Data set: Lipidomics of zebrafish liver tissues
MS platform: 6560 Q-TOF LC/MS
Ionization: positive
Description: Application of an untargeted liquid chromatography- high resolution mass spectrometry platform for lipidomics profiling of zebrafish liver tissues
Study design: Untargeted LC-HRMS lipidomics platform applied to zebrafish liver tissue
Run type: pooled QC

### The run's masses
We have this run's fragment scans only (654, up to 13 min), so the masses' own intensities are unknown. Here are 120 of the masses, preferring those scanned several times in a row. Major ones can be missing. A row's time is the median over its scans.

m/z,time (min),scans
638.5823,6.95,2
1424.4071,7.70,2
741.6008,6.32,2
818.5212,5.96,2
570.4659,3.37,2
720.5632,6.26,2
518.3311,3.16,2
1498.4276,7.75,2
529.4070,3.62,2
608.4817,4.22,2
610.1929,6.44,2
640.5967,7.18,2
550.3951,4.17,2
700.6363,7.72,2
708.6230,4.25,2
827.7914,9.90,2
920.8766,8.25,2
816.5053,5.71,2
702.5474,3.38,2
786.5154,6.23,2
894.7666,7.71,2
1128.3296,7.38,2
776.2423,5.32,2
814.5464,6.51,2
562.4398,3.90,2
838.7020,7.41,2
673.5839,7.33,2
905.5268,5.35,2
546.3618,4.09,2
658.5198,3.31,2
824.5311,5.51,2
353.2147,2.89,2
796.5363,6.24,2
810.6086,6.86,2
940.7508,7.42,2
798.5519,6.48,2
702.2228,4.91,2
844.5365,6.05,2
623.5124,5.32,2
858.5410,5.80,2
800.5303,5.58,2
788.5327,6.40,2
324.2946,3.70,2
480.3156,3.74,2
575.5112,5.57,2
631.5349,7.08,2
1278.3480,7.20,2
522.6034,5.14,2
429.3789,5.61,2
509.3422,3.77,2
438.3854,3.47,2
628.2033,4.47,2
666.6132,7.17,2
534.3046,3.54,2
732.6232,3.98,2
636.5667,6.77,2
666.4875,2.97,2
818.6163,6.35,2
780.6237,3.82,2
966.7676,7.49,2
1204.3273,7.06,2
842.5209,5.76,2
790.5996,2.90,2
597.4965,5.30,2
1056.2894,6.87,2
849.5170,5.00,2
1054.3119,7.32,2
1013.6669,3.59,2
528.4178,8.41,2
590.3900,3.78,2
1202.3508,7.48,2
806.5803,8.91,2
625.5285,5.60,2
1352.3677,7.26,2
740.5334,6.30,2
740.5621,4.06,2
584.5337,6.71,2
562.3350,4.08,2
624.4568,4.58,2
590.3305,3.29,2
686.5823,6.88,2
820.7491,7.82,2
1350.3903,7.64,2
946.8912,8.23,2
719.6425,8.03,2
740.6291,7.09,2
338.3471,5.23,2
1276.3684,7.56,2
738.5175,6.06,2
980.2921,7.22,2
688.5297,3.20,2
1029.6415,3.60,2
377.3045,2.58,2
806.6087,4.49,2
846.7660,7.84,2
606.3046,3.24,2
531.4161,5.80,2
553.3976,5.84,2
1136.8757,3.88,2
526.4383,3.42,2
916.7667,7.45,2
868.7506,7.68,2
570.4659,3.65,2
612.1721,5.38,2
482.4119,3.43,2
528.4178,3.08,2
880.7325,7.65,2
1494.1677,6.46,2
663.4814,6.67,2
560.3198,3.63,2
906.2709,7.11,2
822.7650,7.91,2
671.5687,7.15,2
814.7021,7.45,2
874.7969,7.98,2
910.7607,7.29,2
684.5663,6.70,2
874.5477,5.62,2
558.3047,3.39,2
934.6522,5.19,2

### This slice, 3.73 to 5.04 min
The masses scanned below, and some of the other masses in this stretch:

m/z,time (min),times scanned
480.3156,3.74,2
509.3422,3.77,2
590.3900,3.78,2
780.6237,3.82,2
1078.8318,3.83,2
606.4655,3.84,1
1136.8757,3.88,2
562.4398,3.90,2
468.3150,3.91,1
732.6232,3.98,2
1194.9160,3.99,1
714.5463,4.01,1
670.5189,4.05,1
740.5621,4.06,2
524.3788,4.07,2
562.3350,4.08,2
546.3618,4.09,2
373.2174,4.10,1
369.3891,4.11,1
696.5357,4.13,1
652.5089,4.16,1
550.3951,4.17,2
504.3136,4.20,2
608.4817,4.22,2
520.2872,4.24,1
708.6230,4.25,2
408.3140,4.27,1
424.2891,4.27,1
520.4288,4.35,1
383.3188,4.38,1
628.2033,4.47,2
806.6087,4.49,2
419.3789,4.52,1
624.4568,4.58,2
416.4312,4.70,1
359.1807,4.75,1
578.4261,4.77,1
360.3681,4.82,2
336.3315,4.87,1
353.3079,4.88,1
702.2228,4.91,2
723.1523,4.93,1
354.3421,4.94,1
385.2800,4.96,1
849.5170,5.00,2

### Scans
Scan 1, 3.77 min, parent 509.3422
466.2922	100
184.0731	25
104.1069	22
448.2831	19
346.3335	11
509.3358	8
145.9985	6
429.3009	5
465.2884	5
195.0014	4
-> Small ions: 104.1069 C5H14NO+. Commonly read as 104.1069 (choline), though other structures fit. Ranked ion formulas (unconfirmed): C31H45N2O4+, score 0.14.

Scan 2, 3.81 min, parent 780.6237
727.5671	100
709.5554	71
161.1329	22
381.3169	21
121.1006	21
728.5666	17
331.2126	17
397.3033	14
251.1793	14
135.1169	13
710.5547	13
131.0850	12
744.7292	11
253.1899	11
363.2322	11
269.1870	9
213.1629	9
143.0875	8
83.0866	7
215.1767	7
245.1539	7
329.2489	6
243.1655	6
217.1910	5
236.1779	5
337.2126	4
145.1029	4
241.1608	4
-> Small ions: 161.1329 C12H17+, 135.1169 C10H15+, 131.0850 C10H11+, 121.1006 C9H13+.

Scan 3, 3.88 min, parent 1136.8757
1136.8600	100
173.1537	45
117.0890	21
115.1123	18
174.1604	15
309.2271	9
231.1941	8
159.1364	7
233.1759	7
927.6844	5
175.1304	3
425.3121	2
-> Small ions: 174.1604 C8H20N3O+, 115.1123 C7H15O+.

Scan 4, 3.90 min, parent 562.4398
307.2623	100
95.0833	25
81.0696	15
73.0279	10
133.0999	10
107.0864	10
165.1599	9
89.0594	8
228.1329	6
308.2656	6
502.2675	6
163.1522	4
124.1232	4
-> Small ions: 107.0864 C8H11+, 89.0594 C4H9O2+, 81.0696 C6H9+, 73.0279 C3H5O2+.

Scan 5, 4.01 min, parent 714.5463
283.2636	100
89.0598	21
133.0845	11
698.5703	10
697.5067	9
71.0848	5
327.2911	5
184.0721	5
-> [M+NH4]+ of C36H72O12; a weak lead is CCCCCCCCCCCCCCCC(=O)OCCOCCOCCOCCOCCOCCOCCOCCOCCOCCO or something close to it. Estimated probability 0.70. Class: Fatty Acyls.
Peaks: m/z 71.0848 C5H11+ | m/z 89.0598 C4H9O2+ | m/z 283.2636 C18H35O2+ | m/z 697.5067 C36H73O12+ (loss of NH3)

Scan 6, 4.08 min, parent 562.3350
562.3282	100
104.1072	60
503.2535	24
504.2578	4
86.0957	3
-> A weak lead: LPC 18:0, C26H54NO7P, [M+K]+. Estimated probability 0.56.
Peaks: m/z 86.0957 C5H12N+ | m/z 104.1072 C5H14NO+ | m/z 503.2535 C23H45KO7P+ (loss of C3H9N) | m/z 562.3282 C26H54KNO7P+ (precursor)

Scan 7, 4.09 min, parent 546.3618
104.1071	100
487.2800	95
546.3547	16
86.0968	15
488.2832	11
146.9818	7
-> Comes out with scan 6, and together they fit one molecule, C26H54NO7P, as [M+K]+ there and [M+Na]+ here. A weak lead: LPC 18:0, C26H54NO7P, [M+Na]+. Estimated probability 0.62.
Peaks: m/z 86.0968 C5H12N+ | m/z 104.1071 C5H14NO+ | m/z 146.9818 C2H5NaO4P+ | m/z 487.2800 C23H45NaO7P+ (loss of C3H9N) | m/z 546.3547 C26H54NNaO7P+ (precursor)

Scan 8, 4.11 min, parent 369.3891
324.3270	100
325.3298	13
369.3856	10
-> [M+H]+ of C23H48N2O; probably Stearamidopropyl dimethylamine, CCCCCCCCCCCCCCCCCC(=O)NCCCN(C)C or a near isomer. Estimated probability 0.78. Class: Fatty Acyls.
Peaks: m/z 324.3270 C21H42NO+ (loss of C2H7N) | m/z 369.3856 C23H49N2O+ (precursor)

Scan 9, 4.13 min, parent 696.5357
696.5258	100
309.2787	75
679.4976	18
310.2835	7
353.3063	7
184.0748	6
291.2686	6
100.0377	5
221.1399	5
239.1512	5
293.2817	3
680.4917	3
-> [M+NH4]+ of C36H70O11; a weak lead is CCCCCCCCC=CCCCCCCCC(=O)OCCOCCOCCOCCOCCOCCOCCOCCOCCO or something close to it. Estimated probability 0.56. Class: Fatty Acyls.
Peaks: m/z 184.0748 C12H10NO+ | m/z 291.2686 C20H35O+ | m/z 293.2817 C20H37O+ | m/z 309.2787 C20H37O2+ | m/z 353.3063 C22H41O3+ | m/z 679.4976 C36H71O11+ (loss of NH3) | m/z 680.4917 C35H70NO11+ (loss of CH4) | m/z 696.5258 C36H74NO11+ (precursor)

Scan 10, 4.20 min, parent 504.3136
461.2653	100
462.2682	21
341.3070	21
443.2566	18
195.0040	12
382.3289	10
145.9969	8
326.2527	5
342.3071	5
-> A weak lead: LPE 18:0, C23H48NO7P, [M+Na]+. Estimated probability 0.64.
Peaks: m/z 145.9969 C2H6NNaO3P+ | m/z 382.3289 C21H45NNaO3+ | m/z 461.2653 C21H43NaO7P+ (loss of C2H5N)

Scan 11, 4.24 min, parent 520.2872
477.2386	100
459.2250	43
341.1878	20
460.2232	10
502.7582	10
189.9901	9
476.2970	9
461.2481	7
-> Elutes with scan 10, and the two masses fit one molecule, C23H48NO7P, as [M+Na]+ there and [M+K]+ here. From this scan alone: Ranked ion formulas (unconfirmed): C23H48KNO7P+, score 0.14.

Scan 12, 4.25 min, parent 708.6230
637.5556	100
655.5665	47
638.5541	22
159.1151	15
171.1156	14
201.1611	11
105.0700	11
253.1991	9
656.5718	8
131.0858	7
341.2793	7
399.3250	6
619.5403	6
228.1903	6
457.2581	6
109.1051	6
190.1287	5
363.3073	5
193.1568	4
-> Best ion formula, uncertain: C43H82NO6+. Estimated probability 0.77. Class: Steroids and steroid derivatives. A better scan would help confirm this.
Peaks: m/z 105.0700 C8H9+ | m/z 131.0858 C10H11+ | m/z 171.1156 C13H15+ | m/z 619.5403 C43H71O2+ | m/z 637.5556 C43H73O3+ | m/z 638.5541 C42H72NO3+ | m/z 655.5665 C43H75O4+ (loss of 2 H2O + NH3)

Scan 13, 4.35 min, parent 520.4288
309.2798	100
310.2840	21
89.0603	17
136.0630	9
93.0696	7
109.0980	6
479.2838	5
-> Likely formula C28H54O7 ([M+NH4]+, ion C28H58NO7+). Some main peaks are unassigned, so the spectrum may be mixed.

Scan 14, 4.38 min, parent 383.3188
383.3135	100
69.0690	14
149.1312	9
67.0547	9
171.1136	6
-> Best ion formula, uncertain: C23H43O4+. Estimated probability 0.54.
Ranked candidates for C23H42O4 [M+H]+: 10-O-(3-methylbut-2-enyl) 1-O-octyl decanedioate, CCCCCCCCOC(=O)CCCCCCCCC(=O)OCC=C(C)C 0.12 | CCC=CC(CC)CC(CC)CC1(CC)CC(CC)C(CC(=O)OC)OO1 0.04 | Lepidiumterpenyl ester, C=CCCCCCOC(=O)C(C)CCCC(C)CCCC(C)CCC(=O)O 0.04 | none of these 0.80
Peaks: m/z 67.0547 C5H7+ | m/z 69.0690 C5H9+ | m/z 383.3135 C23H43O4+ (precursor)

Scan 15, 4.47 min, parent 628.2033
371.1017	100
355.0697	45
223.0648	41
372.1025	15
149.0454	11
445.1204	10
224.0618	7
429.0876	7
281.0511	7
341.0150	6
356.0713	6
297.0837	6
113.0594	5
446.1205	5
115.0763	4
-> Reads as siloxane background ion. Estimated probability 0.95.

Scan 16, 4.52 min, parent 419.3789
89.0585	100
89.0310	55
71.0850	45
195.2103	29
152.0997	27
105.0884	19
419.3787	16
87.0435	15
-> Small ions: 89.0585 C4H9O2+, 87.0435 C4H7O2+, 71.0850 C5H11+. Commonly read as 89.0585 (polyethylene glycol unit), though other structures fit.

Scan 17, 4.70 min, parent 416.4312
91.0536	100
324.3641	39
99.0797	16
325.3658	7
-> Likely formula C29H54N ([M]+, ion C29H54N+). Estimated probability 0.79.
Ranked candidates: benzyl-icosyl-dimethylazanium, CCCCCCCCCCCCCCCCCCCC[N+](C)(C)Cc1ccccc1 as [M]+ 0.48 | N-benzyldocosan-1-amine, CCCCCCCCCCCCCCCCCCCCCCNCc1ccccc1 as [M+H]+ 0.05 | none of these 0.47
Peaks: m/z 91.0536 C7H7+ | m/z 324.3641 C22H46N+ (loss of C7H8)

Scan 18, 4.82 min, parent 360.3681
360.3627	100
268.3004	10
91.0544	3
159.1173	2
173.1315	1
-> [M]+ of C25H46N; probably Cetalkonium, CCCCCCCCCCCCCCCC[N+](C)(C)Cc1ccccc1 or a near isomer. Estimated probability 0.87. Class: Benzene and substituted derivatives. A better scan would help confirm this.
Peaks: m/z 91.0544 C7H7+ | m/z 159.1173 C12H15+ | m/z 173.1315 C13H17+ | m/z 268.3004 C18H38N+ (loss of C7H8) | m/z 360.3627 C25H46N+ (precursor)

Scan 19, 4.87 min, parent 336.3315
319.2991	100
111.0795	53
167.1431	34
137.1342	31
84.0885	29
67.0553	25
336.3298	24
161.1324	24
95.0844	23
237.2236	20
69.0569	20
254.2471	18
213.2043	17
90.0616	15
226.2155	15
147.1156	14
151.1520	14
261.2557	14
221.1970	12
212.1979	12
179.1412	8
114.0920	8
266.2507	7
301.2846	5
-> Small ions: 114.0920 C6H12NO+.

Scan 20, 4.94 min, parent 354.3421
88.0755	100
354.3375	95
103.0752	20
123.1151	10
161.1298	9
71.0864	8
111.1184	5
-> Likely formula C22H43NO2 ([M+H]+, ion C22H44NO2+). Estimated probability 0.85.
Ranked candidates for C22H43NO2 [M+H]+: 1-morpholin-4-yloctadecan-1-one, CCCCCCCCCCCCCCCCCC(=O)N1CCOCC1 0.26 | none of these 0.74
Peaks: m/z 71.0864 C5H11+ | m/z 88.0755 C4H10NO+ | m/z 103.0752 C5H11O2+ | m/z 354.3375 C22H44NO2+ (precursor)

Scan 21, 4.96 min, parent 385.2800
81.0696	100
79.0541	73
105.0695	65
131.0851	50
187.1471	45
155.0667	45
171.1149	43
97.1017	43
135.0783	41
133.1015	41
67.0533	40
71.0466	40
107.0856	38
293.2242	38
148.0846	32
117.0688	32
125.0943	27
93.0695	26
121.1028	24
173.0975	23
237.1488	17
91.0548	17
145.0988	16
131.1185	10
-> Small ions: 133.1015 C10H13+, 131.1185 C6H15N2O+, 131.0851 C10H11+, 107.0856 C8H11+, 105.0695 C8H9+, 97.1017 C7H13+, 93.0695 C7H9+, 91.0548 C7H7+, 81.0696 C6H9+, 79.0541 C6H7+. Commonly read as 91.0548 (benzyl or tropylium), though other structures fit.

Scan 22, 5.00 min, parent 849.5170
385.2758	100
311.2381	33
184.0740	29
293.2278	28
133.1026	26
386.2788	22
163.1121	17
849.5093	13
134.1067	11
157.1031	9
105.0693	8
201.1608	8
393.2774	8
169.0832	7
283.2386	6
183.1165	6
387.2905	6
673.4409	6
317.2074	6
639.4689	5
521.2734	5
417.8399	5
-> Small ions: 163.1121 C11H15O+, 105.0693 C8H9+.

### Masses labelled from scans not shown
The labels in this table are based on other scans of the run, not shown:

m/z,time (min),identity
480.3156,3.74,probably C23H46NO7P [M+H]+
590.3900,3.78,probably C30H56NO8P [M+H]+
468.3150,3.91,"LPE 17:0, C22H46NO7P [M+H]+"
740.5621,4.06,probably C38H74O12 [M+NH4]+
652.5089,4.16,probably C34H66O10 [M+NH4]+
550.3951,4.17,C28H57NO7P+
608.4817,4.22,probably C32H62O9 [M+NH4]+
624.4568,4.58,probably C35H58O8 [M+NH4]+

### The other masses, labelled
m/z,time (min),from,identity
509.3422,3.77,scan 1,no label
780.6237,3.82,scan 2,no label
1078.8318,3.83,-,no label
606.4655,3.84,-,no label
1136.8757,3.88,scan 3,no label
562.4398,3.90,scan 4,no label
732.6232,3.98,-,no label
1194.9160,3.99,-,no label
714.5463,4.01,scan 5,"tentatively CCCCCCCCCCCCCCCC(=O)OCCOCCOCCOCCOCCOCCOCCOCCOCCOCCO or an isomer, C36H72O12 [M+NH4]+, usually a lab contaminant"
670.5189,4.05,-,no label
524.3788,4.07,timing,probably [M+H]+ of the molecule that gives 546.3618 (tentatively LPC 18:0)
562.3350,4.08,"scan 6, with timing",probably [M+K]+ of the molecule that gives 546.3618 (tentatively LPC 18:0)
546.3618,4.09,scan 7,"tentatively LPC 18:0, C26H54NO7P [M+Na]+"
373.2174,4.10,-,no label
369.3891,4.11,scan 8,"likely Stearamidopropyl dimethylamine or an isomer, C23H48N2O [M+H]+, usually a lab contaminant"
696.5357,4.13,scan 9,"tentatively CCCCCCCCC=CCCCCCCCC(=O)OCCOCCOCCOCCOCCOCCOCCOCCOCCO or an isomer, C36H70O11 [M+NH4]+, usually a lab contaminant"
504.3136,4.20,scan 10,"tentatively LPE 18:0, C23H48NO7P [M+Na]+"
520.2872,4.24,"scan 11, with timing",probably [M+K]+ of the molecule that gives 504.3136 (tentatively LPE 18:0)
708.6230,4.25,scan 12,tentatively C43H82NO6+
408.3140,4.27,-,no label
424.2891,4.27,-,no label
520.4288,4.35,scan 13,probably C28H54O7 [M+NH4]+ (the spectrum may be mixed)
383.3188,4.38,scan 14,tentatively C23H43O4+
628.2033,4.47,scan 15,probably a siloxane background ion
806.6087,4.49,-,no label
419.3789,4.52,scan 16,no label
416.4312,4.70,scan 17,probably C29H54N [M]+
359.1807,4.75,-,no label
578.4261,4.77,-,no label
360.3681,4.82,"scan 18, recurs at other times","likely Cetalkonium or an isomer, C25H46N [M]+, usually a lab contaminant (perhaps background, or a peak's tail)"
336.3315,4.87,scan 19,no label
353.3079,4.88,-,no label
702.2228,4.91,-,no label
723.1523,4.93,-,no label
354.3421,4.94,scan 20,probably C22H43NO2 [M+H]+
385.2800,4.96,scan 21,no label
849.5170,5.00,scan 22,no label

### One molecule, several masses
- At 4.09 min, 3 masses probably come from one molecule, tentatively LPC 18:0 (C26H54NO7P): 546.3618 [M+Na]+, 524.3788 [M+H]+ and 562.3350 [M+K]+.
- At 4.20 min, 2 masses probably come from one molecule, tentatively LPE 18:0 (C23H48NO7P): 504.3136 [M+Na]+ and 520.2872 [M+K]+.